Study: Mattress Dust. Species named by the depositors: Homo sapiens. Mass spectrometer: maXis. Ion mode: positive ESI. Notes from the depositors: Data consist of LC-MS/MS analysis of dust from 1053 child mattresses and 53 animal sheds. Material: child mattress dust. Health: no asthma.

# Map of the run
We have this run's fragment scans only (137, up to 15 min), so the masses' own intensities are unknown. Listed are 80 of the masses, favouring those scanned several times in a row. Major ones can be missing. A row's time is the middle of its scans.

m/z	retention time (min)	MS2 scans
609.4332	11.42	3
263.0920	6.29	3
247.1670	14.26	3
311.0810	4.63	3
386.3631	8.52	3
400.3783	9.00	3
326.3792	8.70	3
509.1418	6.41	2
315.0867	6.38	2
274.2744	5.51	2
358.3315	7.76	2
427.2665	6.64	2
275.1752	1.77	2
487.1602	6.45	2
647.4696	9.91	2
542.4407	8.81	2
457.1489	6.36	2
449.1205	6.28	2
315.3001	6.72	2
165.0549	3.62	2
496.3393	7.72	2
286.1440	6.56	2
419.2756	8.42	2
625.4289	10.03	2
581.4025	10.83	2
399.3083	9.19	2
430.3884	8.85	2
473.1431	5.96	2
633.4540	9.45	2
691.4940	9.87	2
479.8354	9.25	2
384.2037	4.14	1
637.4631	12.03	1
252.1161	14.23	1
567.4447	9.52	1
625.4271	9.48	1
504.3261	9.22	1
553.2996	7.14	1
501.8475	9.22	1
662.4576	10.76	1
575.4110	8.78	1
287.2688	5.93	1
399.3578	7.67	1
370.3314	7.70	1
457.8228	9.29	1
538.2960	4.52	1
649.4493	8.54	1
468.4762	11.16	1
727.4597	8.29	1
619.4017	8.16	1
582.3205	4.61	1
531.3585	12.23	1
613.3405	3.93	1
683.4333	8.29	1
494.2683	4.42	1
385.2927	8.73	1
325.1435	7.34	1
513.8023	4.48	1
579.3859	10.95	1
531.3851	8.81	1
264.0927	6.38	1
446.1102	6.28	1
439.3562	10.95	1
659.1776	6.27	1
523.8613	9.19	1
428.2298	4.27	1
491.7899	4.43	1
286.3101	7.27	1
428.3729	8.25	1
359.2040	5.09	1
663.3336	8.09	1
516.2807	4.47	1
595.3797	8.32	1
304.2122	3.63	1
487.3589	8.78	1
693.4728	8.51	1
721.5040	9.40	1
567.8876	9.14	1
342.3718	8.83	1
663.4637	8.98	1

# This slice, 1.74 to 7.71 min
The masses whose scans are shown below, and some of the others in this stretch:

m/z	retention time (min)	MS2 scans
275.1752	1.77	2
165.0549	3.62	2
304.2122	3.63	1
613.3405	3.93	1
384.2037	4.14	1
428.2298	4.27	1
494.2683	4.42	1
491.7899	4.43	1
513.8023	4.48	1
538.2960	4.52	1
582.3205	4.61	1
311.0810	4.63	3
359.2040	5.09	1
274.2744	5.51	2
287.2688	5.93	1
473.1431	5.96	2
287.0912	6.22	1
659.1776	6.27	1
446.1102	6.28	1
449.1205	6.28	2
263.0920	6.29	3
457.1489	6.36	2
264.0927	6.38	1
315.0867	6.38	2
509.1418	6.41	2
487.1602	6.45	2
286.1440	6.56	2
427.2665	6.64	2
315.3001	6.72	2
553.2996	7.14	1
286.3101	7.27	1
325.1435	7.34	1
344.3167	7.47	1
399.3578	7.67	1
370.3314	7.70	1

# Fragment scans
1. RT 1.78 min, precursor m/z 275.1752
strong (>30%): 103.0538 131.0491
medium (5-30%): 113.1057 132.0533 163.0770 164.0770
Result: Ranked ion formulas (unconfirmed): C16H23N2O2+ 0.85. If right, neutral C16H22N2O2, [M+H]+. Under C16H23N2O2+: fragments: 163.0770 C10H11O2+, 131.0491 C9H7O+, 113.1057 C6H13N2+, 103.0538 C8H7+.

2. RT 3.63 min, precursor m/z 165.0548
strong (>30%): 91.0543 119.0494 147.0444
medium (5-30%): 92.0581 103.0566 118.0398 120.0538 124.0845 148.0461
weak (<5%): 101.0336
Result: Composition C9H9O3+; not identified further. Confidence 1.00.
Fragment ions:
147.0444: C9H7O2+ (loss of H2O)
119.0494: C8H7O+ (loss of CH2O2)
91.0543: C7H7+ (loss of C2H2O3)

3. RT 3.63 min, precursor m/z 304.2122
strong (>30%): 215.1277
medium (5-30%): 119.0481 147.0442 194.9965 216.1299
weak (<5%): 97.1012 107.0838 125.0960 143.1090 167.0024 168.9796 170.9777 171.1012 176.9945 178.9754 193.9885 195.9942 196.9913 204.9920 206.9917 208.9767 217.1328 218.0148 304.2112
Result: Ranked ion formulas (unconfirmed): C15H30NO5+ 0.23.

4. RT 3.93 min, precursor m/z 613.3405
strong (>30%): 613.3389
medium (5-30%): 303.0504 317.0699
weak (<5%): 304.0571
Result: Composition C26H54NaO14+; not identified further. Another ion of the same compound would help confirm this.

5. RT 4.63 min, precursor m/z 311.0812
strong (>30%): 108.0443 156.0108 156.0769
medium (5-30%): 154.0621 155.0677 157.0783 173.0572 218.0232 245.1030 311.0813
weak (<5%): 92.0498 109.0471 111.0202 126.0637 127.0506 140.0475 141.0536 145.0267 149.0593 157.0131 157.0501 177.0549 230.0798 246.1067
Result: [M+H]+ of C12H14N4O4S, probably Sulfadimethoxine, COc1cc(NS(=O)(=O)c2ccc(N)cc2)nc(OC)n1. Confidence 0.77. Likely class: Benzene and substituted derivatives.
Structure candidates for C12H14N4O4S [M+H]+, most likely first:
Sulfadimethoxine, COc1cc(NS(=O)(=O)c2ccc(N)cc2)nc(OC)n1 0.77
sulphamoprine, COc1cc(OC)nc(NS(=O)(=O)c2ccc(N)cc2)n1 0.09
Sulfadoxine, COc1ncnc(NS(=O)(=O)c2ccc(N)cc2)c1OC 0.05
none of these 0.09
Fragment ions:
311.0813: C12H15N4O4S+ precursor
245.1030: C12H13N4O2+ (loss of H2O2S)
218.0232: C6H8N3O4S+ (*S(=O)(=O)Nc1cc(OC)nc(OC)n1)
173.0572: C6H9N2O4+ (loss of C6H6N2S)
156.0769: C6H10N3O2+ (*Nc1cc(OC)nc(OC)n1)
156.0108: C6H6NO2S+ (*S(=O)(=O)c1ccc(N)cc1)
154.0621: C6H8N3O2+ (*Nc1cc(OC)nc(OC)n1)
141.0536: C7H9O3+ (loss of C5H6N4OS)
127.0506: C5H7N2O2+ (loss of C7H8N2O2S)
108.0443: C6H6NO+
92.0498: C6H6N+ (*c1ccc(N)cc1)

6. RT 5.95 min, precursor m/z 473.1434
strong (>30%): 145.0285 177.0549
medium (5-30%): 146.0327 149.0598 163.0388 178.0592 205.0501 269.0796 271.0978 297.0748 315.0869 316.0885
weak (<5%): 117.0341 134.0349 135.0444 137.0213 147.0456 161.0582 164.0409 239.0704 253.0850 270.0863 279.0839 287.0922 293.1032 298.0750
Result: Ion C24H25O10+, likely [M+H]+ of C24H24O10; structure open. Confidence 0.77. Likely class: Cinnamic acids and derivatives.
Fragment ions:
315.0869: C17H15O6+ (loss of C7H10O4)
297.0748: C17H13O5+ (loss of C7H12O5)
271.0978: C16H15O4+
269.0796: C16H13O4+
205.0501: C11H9O4+
177.0549: C10H9O3+
163.0388: C9H7O3+
149.0598: C9H9O2+
145.0285: C9H5O2+
135.0444: C8H7O2+

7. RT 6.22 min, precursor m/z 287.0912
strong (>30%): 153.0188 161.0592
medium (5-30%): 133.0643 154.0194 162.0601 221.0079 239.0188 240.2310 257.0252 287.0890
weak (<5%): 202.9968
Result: [M+H]+ of isosakuranetin (C16H14O5); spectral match. COc1ccc(C2CC(=O)c3c(O)cc(O)cc3O2)cc1.
Fragment ions:
287.0890: C16H15O5+ precursor
161.0592: C10H9O2+ (loss of C6H6O3)
153.0188: C7H5O4+ (loss of C9H10O)
133.0643: C9H9O+ (loss of C7H6O4)

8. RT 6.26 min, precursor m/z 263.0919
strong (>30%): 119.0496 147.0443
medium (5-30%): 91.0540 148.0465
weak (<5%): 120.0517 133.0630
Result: Ion C14H15O5+, likely [M+H]+ of C14H14O5; structure open. Confidence 0.79. Likely class: Cinnamic acids and derivatives.
Fragment ions:
147.0443: C9H7O2+ (loss of C5H8O3)
119.0496: C8H7O+ (loss of C6H8O4)
91.0540: C7H7+ (loss of C7H8O5)

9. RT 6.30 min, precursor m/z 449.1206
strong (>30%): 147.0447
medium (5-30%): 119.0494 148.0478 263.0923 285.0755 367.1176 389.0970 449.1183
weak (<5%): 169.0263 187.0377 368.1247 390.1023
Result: Ion C23H22NaO8+, likely [M+Na]+ of C23H22O8; structure open. Confidence 0.93.
Structure candidates for C23H22O8 [M+Na]+, most likely first:
CC(=O)OC(COC(=O)C=Cc1ccc(O)cc1)COC(=O)C=Cc1ccc(O)cc1 0.19
CC(=O)OCC(COC(=O)C=Cc1ccc(O)cc1)OC(=O)C=Cc1ccc(O)cc1 (in silico) 0.13
[3-(2-acetylbenzoyl)oxy-2-acetyloxypropyl] 2-acetylbenzoate, CC(=O)OC(COC(=O)c1ccccc1C(C)=O)COC(=O)c1ccccc1C(C)=O 0.05
none of these 0.63
Fragment ions:
449.1183: C23H22NaO8+ precursor
389.0970: C21H18NaO6+ (loss of C2H4O2)
263.0923: C14H15O5+ (loss of C9H7NaO3)
147.0447: C9H7O2+
119.0494: C8H7O+

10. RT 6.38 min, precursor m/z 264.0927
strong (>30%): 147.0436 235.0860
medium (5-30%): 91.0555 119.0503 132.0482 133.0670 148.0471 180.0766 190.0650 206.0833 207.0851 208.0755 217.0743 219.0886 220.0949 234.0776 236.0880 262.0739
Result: Best ion formula, uncertain: C14H15O5+. What was isolated is the M+1 isotope of that ion.

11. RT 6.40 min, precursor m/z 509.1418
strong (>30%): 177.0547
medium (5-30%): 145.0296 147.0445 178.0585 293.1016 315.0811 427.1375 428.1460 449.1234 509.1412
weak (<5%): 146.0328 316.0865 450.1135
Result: Best ion formula, uncertain: C25H26NaO10+. Another ion of the same compound would help confirm this. Confidence 0.84.
Fragment ions:
509.1412: C25H26NaO10+ precursor
177.0547: C10H9O3+
147.0445: C9H7O2+
145.0296: C9H5O2+

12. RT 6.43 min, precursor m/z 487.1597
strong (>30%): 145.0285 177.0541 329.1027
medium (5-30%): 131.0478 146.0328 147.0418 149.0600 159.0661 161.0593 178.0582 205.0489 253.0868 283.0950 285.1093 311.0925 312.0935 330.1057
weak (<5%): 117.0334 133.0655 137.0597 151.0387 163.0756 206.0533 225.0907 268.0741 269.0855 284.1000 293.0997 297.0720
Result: Best ion formula, uncertain: C25H27O10+. Confidence 0.87.
Fragment ions:
329.1027: C18H17O6+ (loss of C7H10O4)
311.0925: C18H15O5+ (loss of C7H12O5)
293.0997: C15H17O6+ (loss of C10H10O4)
285.1093: C17H17O4+
283.0950: C17H15O4+
269.0855: C9H17O9+
253.0868: C16H13O3+
225.0907: C15H13O2+
205.0489: C11H9O4+
177.0541: C10H9O3+
163.0756: C10H11O2+
161.0593: C10H9O2+
159.0661: C7H11O4+
149.0600: C9H9O2+
145.0285: C9H5O2+
137.0597: C8H9O2+
131.0478: C9H7O+
117.0334: C8H5O+

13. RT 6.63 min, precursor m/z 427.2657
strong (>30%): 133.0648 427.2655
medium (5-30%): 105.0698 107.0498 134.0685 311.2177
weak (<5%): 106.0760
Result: Ranked ion formulas (unconfirmed): C21H40NaO7+ 0.29.

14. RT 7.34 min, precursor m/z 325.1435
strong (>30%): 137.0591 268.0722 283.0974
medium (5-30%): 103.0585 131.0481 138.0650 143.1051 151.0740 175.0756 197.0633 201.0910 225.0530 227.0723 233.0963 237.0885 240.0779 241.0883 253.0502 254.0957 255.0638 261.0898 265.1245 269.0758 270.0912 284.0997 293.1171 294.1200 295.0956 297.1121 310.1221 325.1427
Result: Composition C20H21O4+; not identified further. Confidence 1.00.
Fragment ions:
325.1427: C20H21O4+ precursor
297.1121: C18H17O4+ (loss of C2H4)
295.0956: C18H15O4+ (loss of C2H6)
293.1171: C19H17O3+ (loss of CH4O)
283.0974: C17H15O4+ (loss of C3H6)
265.1245: C18H17O2+ (loss of C2H4O2)
261.0898: C18H13O2+
255.0638: C15H11O4+ (loss of C5H10)
253.0502: C15H9O4+ (loss of C5H12)
241.0883: C15H13O3+ (loss of C5H8O)
237.0885: C16H13O2+ (loss of C4H8O2)
233.0963: C17H13O+ (loss of C3H8O3)
227.0723: C14H11O3+ (loss of C6H10O)
225.0530: C14H9O3+ (loss of C6H12O)
201.0910: C13H13O2+ (loss of C7H8O2)
175.0756: C11H11O2+ (loss of C9H10O2)
151.0740: C9H11O2+ (loss of C11H10O2)
143.1051: C8H15O2+ (loss of C12H6O2)
137.0591: C8H9O2+ (loss of C12H12O2)
131.0481: C9H7O+ (loss of C11H14O3)

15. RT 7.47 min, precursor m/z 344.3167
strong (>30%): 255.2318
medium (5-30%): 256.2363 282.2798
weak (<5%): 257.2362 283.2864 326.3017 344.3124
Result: Best ion formula, uncertain: C20H42NO3+. Confidence 0.74.
Fragment ions:
344.3124: C20H42NO3+ precursor
282.2798: C18H36NO+ (loss of C2H6O2)
255.2318: C16H31O2+ (loss of C4H11NO)

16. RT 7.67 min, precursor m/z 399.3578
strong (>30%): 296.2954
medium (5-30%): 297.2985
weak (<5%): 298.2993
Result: Likely pendecamaine, CCCCCCCCCCCCCCCC(=O)NCCC[N+](C)(C)CC(=O)[O-] or a close isomer (C23H46N2O3, [M+H]+). Confidence 0.80.
Fragment ions:
296.2954: C19H38NO+ (loss of C4H9NO2)

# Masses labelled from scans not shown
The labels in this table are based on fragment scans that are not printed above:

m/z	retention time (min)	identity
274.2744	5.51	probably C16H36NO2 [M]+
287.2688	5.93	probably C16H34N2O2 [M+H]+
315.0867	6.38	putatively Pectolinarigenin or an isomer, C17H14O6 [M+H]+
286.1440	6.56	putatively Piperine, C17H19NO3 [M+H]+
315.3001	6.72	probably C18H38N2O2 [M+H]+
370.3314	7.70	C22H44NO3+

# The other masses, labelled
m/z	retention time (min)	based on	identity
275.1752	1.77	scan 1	no label
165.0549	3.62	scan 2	C9H9O3+
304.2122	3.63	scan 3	no label
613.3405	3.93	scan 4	probably C26H54NaO14+
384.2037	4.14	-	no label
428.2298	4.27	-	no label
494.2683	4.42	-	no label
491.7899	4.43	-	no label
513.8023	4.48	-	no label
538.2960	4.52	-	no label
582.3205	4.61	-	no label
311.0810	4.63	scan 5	likely Sulfadimethoxine, C12H14N4O4S [M+H]+, often an added standard
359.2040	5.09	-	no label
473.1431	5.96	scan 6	probably C24H24O10 [M+H]+
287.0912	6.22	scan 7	putatively isosakuranetin, C16H14O5 [M+H]+
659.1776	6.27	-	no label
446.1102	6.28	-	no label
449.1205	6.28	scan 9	probably C23H22O8 [M+Na]+
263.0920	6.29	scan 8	probably C14H14O5 [M+H]+
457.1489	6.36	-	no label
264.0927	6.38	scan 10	perhaps an isotope peak of C14H15O5+
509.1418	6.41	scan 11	tentatively C25H26NaO10+
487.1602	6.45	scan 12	tentatively C25H27O10+
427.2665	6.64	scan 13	no label
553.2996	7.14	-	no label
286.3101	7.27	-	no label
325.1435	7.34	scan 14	C20H21O4+
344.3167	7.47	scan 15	tentatively C20H42NO3+
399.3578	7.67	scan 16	likely pendecamaine or an isomer, C23H46N2O3 [M+H]+, usually a lab contaminant